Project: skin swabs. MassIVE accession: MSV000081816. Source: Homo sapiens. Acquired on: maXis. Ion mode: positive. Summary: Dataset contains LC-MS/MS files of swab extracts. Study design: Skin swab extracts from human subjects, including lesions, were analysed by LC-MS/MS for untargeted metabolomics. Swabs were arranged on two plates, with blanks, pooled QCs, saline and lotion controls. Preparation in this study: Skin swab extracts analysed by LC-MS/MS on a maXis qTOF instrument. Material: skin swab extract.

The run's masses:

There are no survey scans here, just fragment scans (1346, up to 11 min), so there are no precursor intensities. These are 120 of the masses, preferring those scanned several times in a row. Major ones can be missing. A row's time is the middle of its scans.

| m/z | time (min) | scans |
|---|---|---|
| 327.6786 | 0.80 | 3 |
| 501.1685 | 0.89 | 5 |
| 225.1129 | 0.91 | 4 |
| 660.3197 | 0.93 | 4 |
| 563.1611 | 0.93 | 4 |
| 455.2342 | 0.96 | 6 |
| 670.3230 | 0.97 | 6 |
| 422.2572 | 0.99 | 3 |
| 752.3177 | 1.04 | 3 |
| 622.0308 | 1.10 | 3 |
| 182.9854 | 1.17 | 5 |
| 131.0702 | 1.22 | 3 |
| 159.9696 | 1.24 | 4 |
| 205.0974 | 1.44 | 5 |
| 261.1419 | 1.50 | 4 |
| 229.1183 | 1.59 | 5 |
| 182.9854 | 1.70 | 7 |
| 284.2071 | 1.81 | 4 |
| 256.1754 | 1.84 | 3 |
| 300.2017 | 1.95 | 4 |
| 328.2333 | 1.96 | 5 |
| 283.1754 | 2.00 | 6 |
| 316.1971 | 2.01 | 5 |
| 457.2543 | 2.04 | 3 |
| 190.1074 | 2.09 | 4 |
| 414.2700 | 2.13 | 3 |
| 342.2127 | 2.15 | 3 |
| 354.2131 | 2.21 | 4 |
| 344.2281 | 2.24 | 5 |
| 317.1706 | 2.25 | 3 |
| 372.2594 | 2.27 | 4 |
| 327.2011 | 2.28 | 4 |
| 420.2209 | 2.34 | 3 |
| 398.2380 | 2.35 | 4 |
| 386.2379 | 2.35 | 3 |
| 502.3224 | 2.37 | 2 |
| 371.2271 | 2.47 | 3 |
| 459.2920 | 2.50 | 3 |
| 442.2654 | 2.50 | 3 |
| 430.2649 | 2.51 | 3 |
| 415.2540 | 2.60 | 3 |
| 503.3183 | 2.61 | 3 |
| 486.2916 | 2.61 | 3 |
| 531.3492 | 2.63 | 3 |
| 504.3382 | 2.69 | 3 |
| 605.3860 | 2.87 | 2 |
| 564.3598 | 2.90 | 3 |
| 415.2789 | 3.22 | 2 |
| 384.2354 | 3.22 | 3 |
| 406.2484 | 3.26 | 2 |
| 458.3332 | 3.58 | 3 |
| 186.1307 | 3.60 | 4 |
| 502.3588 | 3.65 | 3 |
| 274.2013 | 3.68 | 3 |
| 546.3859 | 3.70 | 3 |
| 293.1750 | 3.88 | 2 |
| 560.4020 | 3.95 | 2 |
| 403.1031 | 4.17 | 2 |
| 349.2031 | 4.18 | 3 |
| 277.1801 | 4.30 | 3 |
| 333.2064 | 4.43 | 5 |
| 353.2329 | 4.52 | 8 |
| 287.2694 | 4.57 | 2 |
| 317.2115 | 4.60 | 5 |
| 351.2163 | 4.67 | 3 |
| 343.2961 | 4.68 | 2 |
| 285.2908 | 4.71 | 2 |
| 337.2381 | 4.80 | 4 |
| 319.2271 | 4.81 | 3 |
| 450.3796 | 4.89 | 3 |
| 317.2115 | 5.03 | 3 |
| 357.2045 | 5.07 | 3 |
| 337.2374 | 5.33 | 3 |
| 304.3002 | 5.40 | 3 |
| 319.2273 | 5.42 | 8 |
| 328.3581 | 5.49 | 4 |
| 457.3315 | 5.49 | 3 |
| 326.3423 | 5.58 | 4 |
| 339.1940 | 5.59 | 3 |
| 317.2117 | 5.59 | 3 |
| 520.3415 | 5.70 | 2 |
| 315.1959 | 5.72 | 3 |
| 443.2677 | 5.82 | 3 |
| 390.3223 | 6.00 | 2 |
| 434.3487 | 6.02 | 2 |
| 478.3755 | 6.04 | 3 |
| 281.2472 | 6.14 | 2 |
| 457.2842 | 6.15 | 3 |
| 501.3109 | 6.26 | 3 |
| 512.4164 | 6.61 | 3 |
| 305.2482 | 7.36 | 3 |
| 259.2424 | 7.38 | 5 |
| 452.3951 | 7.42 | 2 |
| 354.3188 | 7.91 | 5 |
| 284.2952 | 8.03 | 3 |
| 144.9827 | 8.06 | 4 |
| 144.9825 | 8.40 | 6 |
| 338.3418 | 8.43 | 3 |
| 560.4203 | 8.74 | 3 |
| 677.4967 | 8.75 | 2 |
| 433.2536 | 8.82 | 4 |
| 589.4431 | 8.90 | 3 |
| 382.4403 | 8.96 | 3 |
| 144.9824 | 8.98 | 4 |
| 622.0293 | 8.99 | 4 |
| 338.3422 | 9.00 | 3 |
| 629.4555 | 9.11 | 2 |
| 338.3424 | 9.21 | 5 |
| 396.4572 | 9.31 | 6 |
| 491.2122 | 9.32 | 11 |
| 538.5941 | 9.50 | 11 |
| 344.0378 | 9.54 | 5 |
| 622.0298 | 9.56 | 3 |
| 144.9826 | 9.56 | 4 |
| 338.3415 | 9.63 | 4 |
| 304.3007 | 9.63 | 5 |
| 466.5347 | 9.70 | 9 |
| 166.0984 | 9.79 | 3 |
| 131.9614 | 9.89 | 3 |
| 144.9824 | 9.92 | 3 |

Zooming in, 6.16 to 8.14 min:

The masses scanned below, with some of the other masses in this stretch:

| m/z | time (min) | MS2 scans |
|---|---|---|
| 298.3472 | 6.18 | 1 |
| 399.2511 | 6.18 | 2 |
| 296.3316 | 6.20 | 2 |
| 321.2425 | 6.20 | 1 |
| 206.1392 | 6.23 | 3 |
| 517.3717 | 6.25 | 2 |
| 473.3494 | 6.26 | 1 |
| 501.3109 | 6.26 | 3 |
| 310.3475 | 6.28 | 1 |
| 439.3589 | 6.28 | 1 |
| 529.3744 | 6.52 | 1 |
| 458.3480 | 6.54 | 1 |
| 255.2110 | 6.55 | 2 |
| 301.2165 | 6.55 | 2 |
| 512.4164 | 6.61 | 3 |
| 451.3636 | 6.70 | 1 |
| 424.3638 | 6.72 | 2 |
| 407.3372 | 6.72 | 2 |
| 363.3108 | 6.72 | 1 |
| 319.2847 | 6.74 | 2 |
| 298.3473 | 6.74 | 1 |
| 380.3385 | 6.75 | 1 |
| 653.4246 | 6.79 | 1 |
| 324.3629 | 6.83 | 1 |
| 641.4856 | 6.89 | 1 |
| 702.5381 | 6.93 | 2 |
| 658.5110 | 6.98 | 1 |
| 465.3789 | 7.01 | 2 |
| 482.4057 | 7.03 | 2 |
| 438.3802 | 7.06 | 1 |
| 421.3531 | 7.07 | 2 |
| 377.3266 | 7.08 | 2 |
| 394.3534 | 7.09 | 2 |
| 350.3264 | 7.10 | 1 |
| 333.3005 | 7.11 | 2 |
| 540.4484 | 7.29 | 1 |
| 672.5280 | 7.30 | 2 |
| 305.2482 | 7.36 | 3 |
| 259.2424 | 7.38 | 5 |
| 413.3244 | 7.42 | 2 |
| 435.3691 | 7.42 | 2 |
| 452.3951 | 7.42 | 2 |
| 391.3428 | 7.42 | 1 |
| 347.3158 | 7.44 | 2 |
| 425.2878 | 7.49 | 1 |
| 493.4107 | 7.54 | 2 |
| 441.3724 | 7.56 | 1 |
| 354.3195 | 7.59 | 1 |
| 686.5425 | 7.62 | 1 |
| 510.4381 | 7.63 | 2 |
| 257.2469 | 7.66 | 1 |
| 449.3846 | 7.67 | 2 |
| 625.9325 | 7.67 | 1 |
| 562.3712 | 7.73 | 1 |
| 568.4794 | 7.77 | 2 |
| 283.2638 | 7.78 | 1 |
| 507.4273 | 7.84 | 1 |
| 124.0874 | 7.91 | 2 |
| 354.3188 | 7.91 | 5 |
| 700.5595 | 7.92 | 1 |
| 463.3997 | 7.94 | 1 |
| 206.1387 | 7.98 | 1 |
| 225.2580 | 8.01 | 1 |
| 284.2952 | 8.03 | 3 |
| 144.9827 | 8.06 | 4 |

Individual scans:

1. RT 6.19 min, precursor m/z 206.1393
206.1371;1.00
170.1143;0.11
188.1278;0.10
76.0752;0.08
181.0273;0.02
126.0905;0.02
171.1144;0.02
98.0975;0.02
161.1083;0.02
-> Tentatively Dexpanthenol, CC(C)(CO)C(O)C(=O)NCCCO (C9H19NO4, [M+H]+).
Peaks:
- m/z 76.0752 C3H10NO+ (C6H10O3 lost)
- m/z 98.0975 C6H12N+ (C3H8O4 lost)
- m/z 126.0905 C7H12NO+
- m/z 188.1278 C9H18NO3+ (H2O lost)
- m/z 206.1371 C9H20NO4+ (precursor)
Possible structures for C9H19NO4 [M+H]+ (probability):
- Dexpanthenol, CC(C)(CO)C(O)C(=O)NCCCO (0.64)
- CC(O)CNC(=O)C(O)C(C)(C)CO (in silico) (0.06)
- other (0.30)

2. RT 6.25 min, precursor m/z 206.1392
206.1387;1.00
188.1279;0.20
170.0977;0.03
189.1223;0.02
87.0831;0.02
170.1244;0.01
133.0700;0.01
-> Tentatively Dexpanthenol, CC(C)(CO)C(O)C(=O)NCCCO (C9H19NO4, [M+H]+).
Peaks:
- m/z 188.1279 C9H18NO3+ (H2O lost)
- m/z 206.1387 C9H20NO4+ (precursor)
Possible structures for C9H19NO4 [M+H]+ (probability):
- Dexpanthenol, CC(C)(CO)C(O)C(=O)NCCCO (0.52)
- other (0.48)

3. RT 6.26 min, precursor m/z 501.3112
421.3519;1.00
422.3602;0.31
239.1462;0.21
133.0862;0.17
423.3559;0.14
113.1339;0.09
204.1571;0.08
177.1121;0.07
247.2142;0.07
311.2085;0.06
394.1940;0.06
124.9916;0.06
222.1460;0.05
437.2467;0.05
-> [M+H]+ of C23H48O9S; a weak lead is CCCCCCCCCCCCCOCCOCCOCCOCCOCCOS(=O)(=O)O or something close to it. Class: Organic sulfuric acids and derivatives. A better scan would help confirm this.
Peaks:
- m/z 113.1339 C8H17+
- m/z 124.9916 C2H5O4S+
- m/z 133.0862 C6H13O3+
- m/z 177.1121 C8H17O4+
- m/z 311.2085 C14H31O7+ (C9H18O2S lost)
- m/z 421.3519 C23H49O6+ (SO3 lost)

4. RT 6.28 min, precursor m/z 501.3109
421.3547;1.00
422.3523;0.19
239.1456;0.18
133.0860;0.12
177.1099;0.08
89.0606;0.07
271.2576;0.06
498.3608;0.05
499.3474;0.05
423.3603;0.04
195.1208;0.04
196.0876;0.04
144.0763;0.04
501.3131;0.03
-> [M+H]+ of C23H48O9S; a weak lead is CCCCCCCCCCCCCOCCOCCOCCOCCOCCOS(=O)(=O)O or something close to it. Class: Organic sulfuric acids and derivatives.
Peaks:
- m/z 89.0606 C4H9O2+
- m/z 133.0860 C6H13O3+
- m/z 177.1099 C8H17O4+
- m/z 239.1456 C14H23OS+
- m/z 421.3547 C23H49O6+ (SO3 lost)
- m/z 501.3131 C23H49O9S+ (precursor)

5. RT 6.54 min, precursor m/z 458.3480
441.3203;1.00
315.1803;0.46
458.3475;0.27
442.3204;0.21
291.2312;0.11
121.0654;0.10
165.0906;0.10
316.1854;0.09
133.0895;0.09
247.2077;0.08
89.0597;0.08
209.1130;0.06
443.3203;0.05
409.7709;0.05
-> Composition C25H48NO6+; not identified further. Class: Benzene and substituted derivatives.
Peaks:
- m/z 121.0654 C8H9O+
- m/z 165.0906 C10H13O2+
- m/z 247.2077 C17H27O+
- m/z 315.1803 C16H27O6+ (C9H21N lost)
- m/z 441.3203 C25H45O6+ (NH3 lost)
- m/z 442.3204 C24H44NO6+ (CH4 lost)
- m/z 458.3475 C25H48NO6+ (precursor)

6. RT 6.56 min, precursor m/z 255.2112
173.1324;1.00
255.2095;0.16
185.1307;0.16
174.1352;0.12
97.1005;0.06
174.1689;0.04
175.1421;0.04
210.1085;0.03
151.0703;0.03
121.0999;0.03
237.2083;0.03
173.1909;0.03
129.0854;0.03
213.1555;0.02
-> Ion formula probably C19H27+. May be an in-source fragment.
Peaks:
- m/z 97.1005 C7H13+ (C12H14 lost)
- m/z 173.1324 C13H17+ (C6H10 lost)
- m/z 185.1307 C14H17+ (C5H10 lost)
- m/z 255.2095 C19H27+ (precursor)

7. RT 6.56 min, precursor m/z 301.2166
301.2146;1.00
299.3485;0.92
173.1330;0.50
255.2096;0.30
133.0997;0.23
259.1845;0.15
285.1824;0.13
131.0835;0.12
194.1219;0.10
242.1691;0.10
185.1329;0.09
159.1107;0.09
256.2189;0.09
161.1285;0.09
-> Composition C20H29O2+; not identified further. A better scan would help confirm this.
Peaks:
- m/z 131.0835 C10H11+ (C10H18O2 lost)
- m/z 133.0997 C10H13+ (C10H16O2 lost)
- m/z 173.1330 C13H17+ (C7H12O2 lost)
- m/z 185.1329 C14H17+ (C6H12O2 lost)
- m/z 255.2096 C19H27+ (CH2O2 lost)
- m/z 285.1824 C19H25O2+ (CH4 lost)
- m/z 301.2146 C20H29O2+ (precursor)

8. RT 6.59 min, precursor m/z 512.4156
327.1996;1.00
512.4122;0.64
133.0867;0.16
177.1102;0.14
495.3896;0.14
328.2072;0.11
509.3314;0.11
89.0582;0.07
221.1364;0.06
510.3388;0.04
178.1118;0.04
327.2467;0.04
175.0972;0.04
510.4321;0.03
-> Likely formula C26H54O8 ([M+NH4]+, ion C26H58NO8+). Class: Organooxygen compounds.
Peaks:
- m/z 89.0582 C4H9O2+
- m/z 133.0867 C6H13O3+
- m/z 177.1102 C8H17O4+
- m/z 221.1364 C10H21O5+
- m/z 327.1996 C14H31O8+ (C12H27N lost)
- m/z 495.3896 C26H55O8+ (NH3 lost)
- m/z 512.4122 C26H58NO8+ (precursor)
Possible structures for C26H54O8 [M+NH4]+ (probability):
- Dodecylheptaglycol, CCCCCCCCCCCCOCCOCCOCCOCCOCCOCCOCCO (0.18)
- CCCCCCCCCCC(C)OCCOCCOCCOCCOCCOCCOCCO (in silico) (0.07)
- CCCCCCCC(CCCC)OCCOCCOCCOCCOCCOCCOCCO (0.06)
- other (0.69)

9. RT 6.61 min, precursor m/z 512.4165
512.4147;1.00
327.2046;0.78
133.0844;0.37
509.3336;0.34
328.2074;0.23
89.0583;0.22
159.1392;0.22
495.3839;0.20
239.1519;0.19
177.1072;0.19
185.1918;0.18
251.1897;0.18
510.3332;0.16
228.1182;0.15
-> Ion formula probably C26H58NO8+.

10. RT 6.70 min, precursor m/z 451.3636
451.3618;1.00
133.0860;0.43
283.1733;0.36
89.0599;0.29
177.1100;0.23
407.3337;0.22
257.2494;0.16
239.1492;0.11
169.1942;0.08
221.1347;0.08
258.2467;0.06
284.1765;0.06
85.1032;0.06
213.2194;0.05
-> Likely formula C24H50O7 ([M+H]+, ion C24H51O7+). Class: Organooxygen compounds.
Peaks:
- m/z 169.1942 C12H25+
- m/z 213.2194 C14H29O+
- m/z 239.1492 C10H23O6+
- m/z 257.2494 C16H33O2+ (C8H18O5 lost)
- m/z 283.1733 C12H27O7+ (C12H24 lost)
- m/z 407.3337 C22H47O6+ (C2H4O lost)
- m/z 451.3618 C24H51O7+ (precursor)
Possible structures for C24H50O7 [M+H]+ (probability):
- Hexaethylene glycol monododecyl ether, CCCCCCCCCCCCOCCOCCOCCOCCOCCOCCO (0.46)
- other (0.54)

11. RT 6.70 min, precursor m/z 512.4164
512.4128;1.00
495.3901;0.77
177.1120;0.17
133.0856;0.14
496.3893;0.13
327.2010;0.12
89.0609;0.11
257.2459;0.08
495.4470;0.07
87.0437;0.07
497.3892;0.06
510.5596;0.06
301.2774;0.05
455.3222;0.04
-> [M+NH4]+ of C26H54O8; a weak lead is Dodecylheptaglycol, CCCCCCCCCCCCOCCOCCOCCOCCOCCOCCOCCO or something close to it.
Peaks:
- m/z 87.0437 C4H7O2+
- m/z 89.0609 C4H9O2+
- m/z 133.0856 C6H13O3+
- m/z 177.1120 C8H17O4+
- m/z 257.2459 C16H33O2+
- m/z 327.2010 C14H31O8+ (C12H27N lost)
- m/z 495.3901 C26H55O8+ (NH3 lost)
- m/z 496.3893 C25H54NO8+ (CH4 lost)
- m/z 512.4128 C26H58NO8+ (precursor)

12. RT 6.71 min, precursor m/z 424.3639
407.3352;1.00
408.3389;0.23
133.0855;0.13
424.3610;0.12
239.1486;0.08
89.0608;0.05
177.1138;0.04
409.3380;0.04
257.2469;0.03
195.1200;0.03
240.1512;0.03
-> [M+NH4]+ of C22H46O6; probably Laureth-5, CCCCCCCCCCCCOCCOCCOCCOCCOCCO or a near isomer. Class: Organooxygen compounds.
Peaks:
- m/z 239.1486 C10H23O6+ (C12H27N lost)
- m/z 407.3352 C22H47O6+ (NH3 lost)
- m/z 424.3610 C22H50NO6+ (precursor)

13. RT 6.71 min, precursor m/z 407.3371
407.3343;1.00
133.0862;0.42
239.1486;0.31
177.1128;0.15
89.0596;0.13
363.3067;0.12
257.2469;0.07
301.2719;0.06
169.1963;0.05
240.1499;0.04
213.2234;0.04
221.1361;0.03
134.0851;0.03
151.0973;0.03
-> Comes out with scan 12, and the two masses fit one molecule, C22H46O6, as [M+NH4]+ there and [M+H]+ here. C22H46O6, [M+H]+: Laureth-5 or an isomer (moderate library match). CCCCCCCCCCCCOCCOCCOCCOCCOCCO Chain, branch and double-bond positions are not determined. (Organooxygen compounds).
Peaks:
- m/z 151.0973 C6H15O4+
- m/z 169.1963 C12H25+
- m/z 239.1486 C10H23O6+ (C12H24 lost)
- m/z 407.3343 C22H47O6+ (precursor)

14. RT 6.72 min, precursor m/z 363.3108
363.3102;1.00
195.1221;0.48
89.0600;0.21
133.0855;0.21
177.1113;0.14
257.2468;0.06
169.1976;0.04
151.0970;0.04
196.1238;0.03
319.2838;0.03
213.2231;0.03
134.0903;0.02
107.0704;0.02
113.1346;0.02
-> [M+H]+ of C20H42O5. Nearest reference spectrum 3,6,9,12-Tetraoxatetracosan-1-ol, CCCCCCCCCCCCOCCOCCOCCOCCO; the fit is partial, so an isomer is as likely. Branching and double-bond position are not determined by this spectrum.
Peaks:
- m/z 151.0970 C6H15O4+
- m/z 195.1221 C8H19O5+ (C12H24 lost)
- m/z 213.2231 C14H29O+ (C6H14O4 lost)
- m/z 257.2468 C16H33O2+ (C4H10O3 lost)
- m/z 319.2838 C18H39O4+ (C2H4O lost)
- m/z 363.3102 C20H43O5+ (precursor)

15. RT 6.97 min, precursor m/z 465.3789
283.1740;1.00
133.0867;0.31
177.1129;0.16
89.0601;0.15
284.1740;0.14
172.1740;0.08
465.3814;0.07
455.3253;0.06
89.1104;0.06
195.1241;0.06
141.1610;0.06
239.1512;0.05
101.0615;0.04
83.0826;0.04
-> Likely formula C25H52O7 ([M+H]+, ion C25H53O7+). Class: Organooxygen compounds.
Peaks:
- m/z 101.0615 C5H9O2+
- m/z 195.1241 C8H19O5+
- m/z 239.1512 C10H23O6+
- m/z 283.1740 C12H27O7+ (C13H26 lost)
- m/z 465.3814 C25H53O7+ (precursor)
Possible structures for C25H52O7 [M+H]+ (probability):
- CCCCCCCCCCCCCOCCOCCOCCOCCOCCOCCO (0.08)
- CCCCCCCCC(CCCC)OCCOCCOCCOCCOCCOCCO (0.04)
- CCCCCCCC(CCCCC)OCCOCCOCCOCCOCCOCCO (0.04)
- CCCCCCCCCCCC(C)OCCOCCOCCOCCOCCOCCO (in silico) (0.03)
- other (0.81)

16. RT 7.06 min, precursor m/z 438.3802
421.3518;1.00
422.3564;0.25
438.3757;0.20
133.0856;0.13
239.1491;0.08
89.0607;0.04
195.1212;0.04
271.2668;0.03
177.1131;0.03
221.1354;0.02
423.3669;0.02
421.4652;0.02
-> Likely formula C23H48O6 ([M+NH4]+, ion C23H52NO6+). Class: Organooxygen compounds.
Peaks:
- m/z 239.1491 C10H23O6+ (C13H29N lost)
- m/z 421.3518 C23H49O6+ (NH3 lost)
- m/z 438.3757 C23H52NO6+ (precursor)
Possible structures for C23H48O6 [M+NH4]+ (probability):
- 2-[2-[2-[2-(2-tridecoxyethoxy)ethoxy]ethoxy]ethoxy]ethanol, CCCCCCCCCCCCCOCCOCCOCCOCCOCCO (0.37)
- CCCCCCCCCCC(C)COCCOCCOCCOCCOCCO (in silico) (0.03)
- other (0.60)

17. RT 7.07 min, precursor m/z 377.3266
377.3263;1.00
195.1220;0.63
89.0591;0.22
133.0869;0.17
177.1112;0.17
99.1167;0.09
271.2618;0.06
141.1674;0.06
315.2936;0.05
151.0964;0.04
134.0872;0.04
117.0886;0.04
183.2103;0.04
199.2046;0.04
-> Likely formula C21H44O5 ([M+H]+, ion C21H45O5+). Class: Organooxygen compounds.
Peaks:
- m/z 99.1167 C7H15+
- m/z 151.0964 C6H15O4+
- m/z 183.2103 C13H27+ (C8H18O5 lost)
- m/z 195.1220 C8H19O5+ (C13H26 lost)
- m/z 199.2046 C13H27O+ (C8H18O4 lost)
- m/z 271.2618 C17H35O2+ (C4H10O3 lost)
- m/z 377.3263 C21H45O5+ (precursor)
Possible structures for C21H44O5 [M+H]+ (probability):
- 2-[2-[2-(2-tridecoxyethoxy)ethoxy]ethoxy]ethanol, CCCCCCCCCCCCCOCCOCCOCCOCCO (0.43)
- 2-[2-[2-[2-(11-methyldodecoxy)ethoxy]ethoxy]ethoxy]ethanol, CC(C)CCCCCCCCCCOCCOCCOCCOCCO (0.05)
- other (0.52)

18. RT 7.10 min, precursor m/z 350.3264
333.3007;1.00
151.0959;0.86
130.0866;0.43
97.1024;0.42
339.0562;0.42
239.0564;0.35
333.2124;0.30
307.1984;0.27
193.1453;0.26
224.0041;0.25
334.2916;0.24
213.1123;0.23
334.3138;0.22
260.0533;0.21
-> Ion formula probably C19H44NO4+.
Peaks:
- m/z 97.1024 C7H13+
- m/z 151.0959 C6H15O4+ (C13H29N lost)
- m/z 193.1453 C9H21O4+ (C10H23N lost)
- m/z 333.3007 C19H41O4+ (NH3 lost)
- m/z 334.2916 C18H40NO4+ (CH4 lost)

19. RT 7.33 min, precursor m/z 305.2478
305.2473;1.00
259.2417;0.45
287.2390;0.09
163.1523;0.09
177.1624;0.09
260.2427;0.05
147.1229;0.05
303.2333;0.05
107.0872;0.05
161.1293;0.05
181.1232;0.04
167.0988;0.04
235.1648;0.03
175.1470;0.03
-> Composition C20H33O2+; not identified further.
Peaks:
- m/z 107.0872 C8H11+ (C12H22O2 lost)
- m/z 175.1470 C13H19+ (C7H14O2 lost)
- m/z 177.1624 C13H21+ (C7H12O2 lost)
- m/z 181.1232 C11H17O2+ (C9H16 lost)
- m/z 259.2417 C19H31+ (CH2O2 lost)
- m/z 287.2390 C20H31O+ (H2O lost)
- m/z 305.2473 C20H33O2+ (precursor)
Possible structures for C20H32O2 [M+H]+ (probability):
- CC1CCC2C(CCC3C2CCC2(C)C(C(=O)O)CCC32)C1 (0.06)
- CC12CCCCC1CCC1C2CCC2(C)C(C(=O)O)CCC12 (0.05)
- other (0.89)

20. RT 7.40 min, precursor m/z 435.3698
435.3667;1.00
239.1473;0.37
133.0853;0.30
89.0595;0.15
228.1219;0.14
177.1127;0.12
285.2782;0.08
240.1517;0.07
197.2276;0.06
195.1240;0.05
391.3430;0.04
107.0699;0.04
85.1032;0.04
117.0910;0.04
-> Composition C24H51O6+; not identified further.
Peaks:
- m/z 107.0699 C4H11O3+
- m/z 117.0910 C6H13O2+
- m/z 195.1240 C8H19O5+
- m/z 197.2276 C14H29+
- m/z 239.1473 C10H23O6+ (C14H28 lost)
- m/z 285.2782 C18H37O2+ (C6H14O4 lost)
- m/z 391.3430 C22H47O5+ (C2H4O lost)
- m/z 435.3667 C24H51O6+ (precursor)

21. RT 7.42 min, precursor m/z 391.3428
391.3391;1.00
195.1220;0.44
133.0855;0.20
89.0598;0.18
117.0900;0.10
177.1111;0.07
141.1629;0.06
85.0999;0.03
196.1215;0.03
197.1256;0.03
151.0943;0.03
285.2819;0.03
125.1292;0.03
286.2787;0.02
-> Likely formula C22H46O5 ([M+H]+, ion C22H47O5+). Class: Organooxygen compounds.
Peaks:
- m/z 85.0999 C6H13+
- m/z 117.0900 C6H13O2+
- m/z 141.1629 C10H21+
- m/z 195.1220 C8H19O5+ (C14H28 lost)
- m/z 391.3391 C22H47O5+ (precursor)
Possible structures for C22H46O5 [M+H]+ (probability):
- 2-[2-[2-(2-tetradecoxyethoxy)ethoxy]ethoxy]ethanol, CCCCCCCCCCCCCCOCCOCCOCCOCCO (0.48)
- other (0.52)

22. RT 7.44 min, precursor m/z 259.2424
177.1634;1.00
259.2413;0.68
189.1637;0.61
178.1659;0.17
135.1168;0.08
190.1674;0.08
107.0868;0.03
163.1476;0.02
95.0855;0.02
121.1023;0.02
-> Composition C19H31+; not identified further.
Peaks:
- m/z 135.1168 C10H15+ (C9H16 lost)
- m/z 177.1634 C13H21+ (C6H10 lost)
- m/z 189.1637 C14H21+ (C5H10 lost)
- m/z 259.2413 C19H31+ (precursor)
Possible structures (probability):
- 5alpha-Androstan-3beta-ol, CC12CCCC1C1CCC3CC(O)CCC3(C)C1CC2 as [M+H-H2O]+ (0.08)
- CCCC=CC=C(C)C=CC1=C(C)CCCC1(C)C as [M+H]+ (0.05)
- other (0.87)

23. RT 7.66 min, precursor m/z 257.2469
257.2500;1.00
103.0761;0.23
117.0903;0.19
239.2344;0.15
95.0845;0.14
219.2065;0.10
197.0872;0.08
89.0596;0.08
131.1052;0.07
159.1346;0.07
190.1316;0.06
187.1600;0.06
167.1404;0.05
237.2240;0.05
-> Likely formula C16H32O2 ([M+H]+, ion C16H33O2+).
Peaks:
- m/z 95.0845 C7H11+
- m/z 103.0761 C5H11O2+ (C11H22 lost)
- m/z 117.0903 C6H13O2+ (C10H20 lost)
- m/z 131.1052 C7H15O2+ (C9H18 lost)
- m/z 239.2344 C16H31O+ (H2O lost)
- m/z 257.2500 C16H33O2+ (precursor)
Possible structures for C16H32O2 [M+H]+ (probability):
- Methyl pentadecanoate, CCCCCCCCCCCCCCC(=O)OC (0.38)
- Ethyl myristate, CCCCCCCCCCCCCC(=O)OCC (0.06)
- other (0.56)

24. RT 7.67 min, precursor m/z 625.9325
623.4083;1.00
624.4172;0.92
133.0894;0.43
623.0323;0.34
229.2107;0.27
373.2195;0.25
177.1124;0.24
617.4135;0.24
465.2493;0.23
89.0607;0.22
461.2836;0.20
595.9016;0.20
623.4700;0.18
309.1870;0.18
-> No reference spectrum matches. Formula: undetermined. Low-mass fragments fit 89.0607 C4H9O2+.

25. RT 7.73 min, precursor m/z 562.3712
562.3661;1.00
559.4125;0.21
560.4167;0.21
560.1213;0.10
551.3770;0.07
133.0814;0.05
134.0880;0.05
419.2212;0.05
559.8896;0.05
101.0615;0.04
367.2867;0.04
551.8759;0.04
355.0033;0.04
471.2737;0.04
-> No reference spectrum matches. Formula: undetermined.

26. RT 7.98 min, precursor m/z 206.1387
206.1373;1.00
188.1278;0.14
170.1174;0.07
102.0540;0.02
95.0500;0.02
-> Best structure, with high confidence: Dexpanthenol, CC(C)(CO)C(O)C(=O)NCCCO (C9H19NO4, [M+H]+). Class: Fatty Acyls.
Peaks:
- m/z 95.0500 C6H7O+
- m/z 102.0540 C4H8NO2+ (*C(=O)NCCCO)
- m/z 170.1174 C9H16NO2+ (2 H2O lost)
- m/z 188.1278 C9H18NO3+ (H2O lost)
- m/z 206.1373 C9H20NO4+ (precursor)
Possible structures for C9H19NO4 [M+H]+ (probability):
- Dexpanthenol, CC(C)(CO)C(O)C(=O)NCCCO (0.92)
- other (0.08)

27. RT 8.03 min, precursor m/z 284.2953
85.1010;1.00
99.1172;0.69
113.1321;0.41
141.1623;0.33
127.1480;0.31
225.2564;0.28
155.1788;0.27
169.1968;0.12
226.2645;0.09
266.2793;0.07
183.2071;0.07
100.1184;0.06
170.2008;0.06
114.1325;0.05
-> Composition C18H38NO+; not identified further.
Peaks:
- m/z 85.1010 C6H13+ (C12H25NO lost)
- m/z 99.1172 C7H15+ (C11H23NO lost)
- m/z 113.1321 C8H17+ (C10H21NO lost)
- m/z 127.1480 C9H19+ (C9H19NO lost)
- m/z 141.1623 C10H21+ (C8H17NO lost)
- m/z 155.1788 C11H23+ (C7H15NO lost)
- m/z 169.1968 C12H25+ (C6H13NO lost)
- m/z 225.2564 C16H33+ (C2H5NO lost)

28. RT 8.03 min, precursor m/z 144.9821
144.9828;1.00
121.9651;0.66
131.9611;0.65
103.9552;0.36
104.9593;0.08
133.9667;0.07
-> Likely iron adduct ion: FeC3H7NO2+.

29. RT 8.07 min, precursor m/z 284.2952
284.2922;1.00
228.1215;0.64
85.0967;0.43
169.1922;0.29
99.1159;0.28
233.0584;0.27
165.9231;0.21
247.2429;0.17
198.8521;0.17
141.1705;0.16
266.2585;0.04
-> Ion formula probably C18H38NO+.

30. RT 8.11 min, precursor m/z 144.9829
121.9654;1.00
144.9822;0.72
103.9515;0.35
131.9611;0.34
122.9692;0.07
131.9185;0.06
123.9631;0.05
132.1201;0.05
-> Composition C5H2N2NaS+; not identified further. A better scan would help confirm this. Some main peaks are unassigned, so the spectrum may be mixed.

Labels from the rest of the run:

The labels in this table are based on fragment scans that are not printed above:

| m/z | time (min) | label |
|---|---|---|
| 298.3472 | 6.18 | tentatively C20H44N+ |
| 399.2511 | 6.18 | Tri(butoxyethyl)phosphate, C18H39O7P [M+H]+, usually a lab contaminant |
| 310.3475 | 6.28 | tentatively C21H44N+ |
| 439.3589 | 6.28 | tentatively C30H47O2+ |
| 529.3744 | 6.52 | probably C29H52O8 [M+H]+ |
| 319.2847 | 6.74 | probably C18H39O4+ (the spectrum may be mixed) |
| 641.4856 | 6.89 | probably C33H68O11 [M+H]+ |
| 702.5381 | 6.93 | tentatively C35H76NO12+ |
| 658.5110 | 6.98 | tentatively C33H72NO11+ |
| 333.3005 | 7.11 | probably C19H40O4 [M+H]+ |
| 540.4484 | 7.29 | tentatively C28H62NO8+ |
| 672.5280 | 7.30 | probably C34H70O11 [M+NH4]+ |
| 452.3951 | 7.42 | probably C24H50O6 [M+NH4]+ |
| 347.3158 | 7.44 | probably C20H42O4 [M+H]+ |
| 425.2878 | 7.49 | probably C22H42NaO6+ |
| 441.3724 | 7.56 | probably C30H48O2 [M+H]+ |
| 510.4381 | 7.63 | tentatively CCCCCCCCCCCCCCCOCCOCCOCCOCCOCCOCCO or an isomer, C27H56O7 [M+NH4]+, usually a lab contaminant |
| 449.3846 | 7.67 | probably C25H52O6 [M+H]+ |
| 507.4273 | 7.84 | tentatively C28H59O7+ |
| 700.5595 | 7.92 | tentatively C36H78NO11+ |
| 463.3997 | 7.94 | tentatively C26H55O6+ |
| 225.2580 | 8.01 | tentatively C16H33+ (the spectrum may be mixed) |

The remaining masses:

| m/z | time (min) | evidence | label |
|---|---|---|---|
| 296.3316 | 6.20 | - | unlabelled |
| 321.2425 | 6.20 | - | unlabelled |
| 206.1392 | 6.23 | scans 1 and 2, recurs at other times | tentatively Dexpanthenol, C9H19NO4 [M+H]+ (perhaps background, or a peak's tail) |
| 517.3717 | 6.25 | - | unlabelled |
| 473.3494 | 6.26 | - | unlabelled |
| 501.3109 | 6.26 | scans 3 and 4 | tentatively CCCCCCCCCCCCCOCCOCCOCCOCCOCCOS(=O)(=O)O or an isomer, C23H48O9S [M+H]+, usually a lab contaminant |
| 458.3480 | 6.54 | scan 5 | C25H48NO6+ |
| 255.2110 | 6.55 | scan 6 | tentatively C19H27+ |
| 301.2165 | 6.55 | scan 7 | probably C20H29O2+ |
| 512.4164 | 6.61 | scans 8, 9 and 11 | tentatively Dodecylheptaglycol or an isomer, C26H54O8 [M+NH4]+, usually a lab contaminant |
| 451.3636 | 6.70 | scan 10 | probably C24H50O7 [M+H]+ |
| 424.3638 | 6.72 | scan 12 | likely Laureth-5 or an isomer, C22H46O6 [M+NH4]+, usually a lab contaminant |
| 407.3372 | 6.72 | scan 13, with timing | probably [M+H]+ of the molecule that gives 424.3638 (likely Laureth-5 or an isomer), usually a lab contaminant |
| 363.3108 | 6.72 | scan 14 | tentatively 3,6,9,12-Tetraoxatetracosan-1-ol or an isomer, C20H42O5 [M+H]+, usually a lab contaminant |
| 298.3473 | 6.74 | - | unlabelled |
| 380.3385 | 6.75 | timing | probably [M+NH4]+ of the molecule that gives 363.3108 (tentatively 3,6,9,12-Tetraoxatetracosan-1-ol or an isomer), usually a lab contaminant |
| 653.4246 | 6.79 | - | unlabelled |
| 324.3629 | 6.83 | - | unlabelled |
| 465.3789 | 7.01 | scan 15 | probably C25H52O7 [M+H]+ |
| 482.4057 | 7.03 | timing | probably [M+NH4]+ of the molecule that gives 465.3789 (C25H52O7) |
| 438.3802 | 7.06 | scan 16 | probably C23H48O6 [M+NH4]+, in a PEG-type series, so probably a contaminant |
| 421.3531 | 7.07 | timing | probably [M+H]+ of the molecule that gives 438.3802 (C23H48O6), in a PEG-type series, so probably a contaminant |
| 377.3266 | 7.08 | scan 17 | probably C21H44O5 [M+H]+ |
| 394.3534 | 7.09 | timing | probably [M+NH4]+ of the molecule that gives 377.3266 (C21H44O5) |
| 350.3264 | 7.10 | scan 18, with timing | probably [M+NH4]+ of the molecule that gives 333.3005 (C19H40O4) |
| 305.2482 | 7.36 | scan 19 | C20H33O2+ |
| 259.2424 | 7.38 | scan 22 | C19H31+ |
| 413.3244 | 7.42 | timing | probably [M+Na]+ of the molecule that gives 391.3428 (C22H46O5) |
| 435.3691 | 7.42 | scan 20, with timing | probably [M+H]+ of the molecule that gives 452.3951 (C24H50O6) |
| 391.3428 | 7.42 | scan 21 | probably C22H46O5 [M+H]+ |
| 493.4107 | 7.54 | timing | probably [M+H]+ of the molecule that gives 510.4381 (tentatively CCCCCCCCCCCCCCCOCCOCCOCCOCCOCCOCCO or an isomer), usually a lab contaminant |
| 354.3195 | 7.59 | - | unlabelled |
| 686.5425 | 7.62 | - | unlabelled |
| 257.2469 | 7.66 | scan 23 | probably C16H32O2 [M+H]+ |
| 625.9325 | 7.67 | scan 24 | unlabelled |
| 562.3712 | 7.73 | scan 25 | unlabelled |
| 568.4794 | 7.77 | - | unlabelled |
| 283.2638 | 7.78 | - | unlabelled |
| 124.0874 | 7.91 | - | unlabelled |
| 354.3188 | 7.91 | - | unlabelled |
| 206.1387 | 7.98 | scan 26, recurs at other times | Dexpanthenol, C9H19NO4 [M+H]+ (perhaps background, or a peak's tail) |
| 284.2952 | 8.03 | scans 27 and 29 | C18H38NO+ |
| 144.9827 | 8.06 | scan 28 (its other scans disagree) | probably an iron adduct ion |

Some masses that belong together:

- At 6.72 min, 2 masses probably come from one molecule, likely Laureth-5 or an isomer (C22H46O6), usually a lab contaminant: 424.3638 [M+NH4]+ and 407.3372 [M+H]+.
- At 6.72 min, 2 masses probably come from one molecule, tentatively 3,6,9,12-Tetraoxatetracosan-1-ol or an isomer (C20H42O5), usually a lab contaminant: 363.3108 [M+H]+ and 380.3385 [M+NH4]+.
- At 7.01 min, 2 masses probably come from one molecule, C25H52O7: 465.3789 [M+H]+ and 482.4057 [M+NH4]+.
- At 7.06 min, 2 masses probably come from one molecule, C23H48O6, in a PEG-type series, so probably a contaminant: 438.3802 [M+NH4]+ and 421.3531 [M+H]+.
- At 7.08 min, 2 masses probably come from one molecule, C21H44O5: 377.3266 [M+H]+ and 394.3534 [M+NH4]+.
- At 7.11 min, 2 masses probably come from one molecule, C19H40O4: 333.3005 [M+H]+ and 350.3264 [M+NH4]+.
- At 7.42 min, 2 masses probably come from one molecule, C24H50O6: 452.3951 [M+NH4]+ and 435.3691 [M+H]+.
- At 7.42 min, 2 masses probably come from one molecule, C22H46O5: 391.3428 [M+H]+ and 413.3244 [M+Na]+.
- At 7.63 min, 2 masses probably come from one molecule, tentatively CCCCCCCCCCCCCCCOCCOCCOCCOCCOCCOCCO or an isomer (C27H56O7), usually a lab contaminant: 510.4381 [M+NH4]+ and 493.4107 [M+H]+.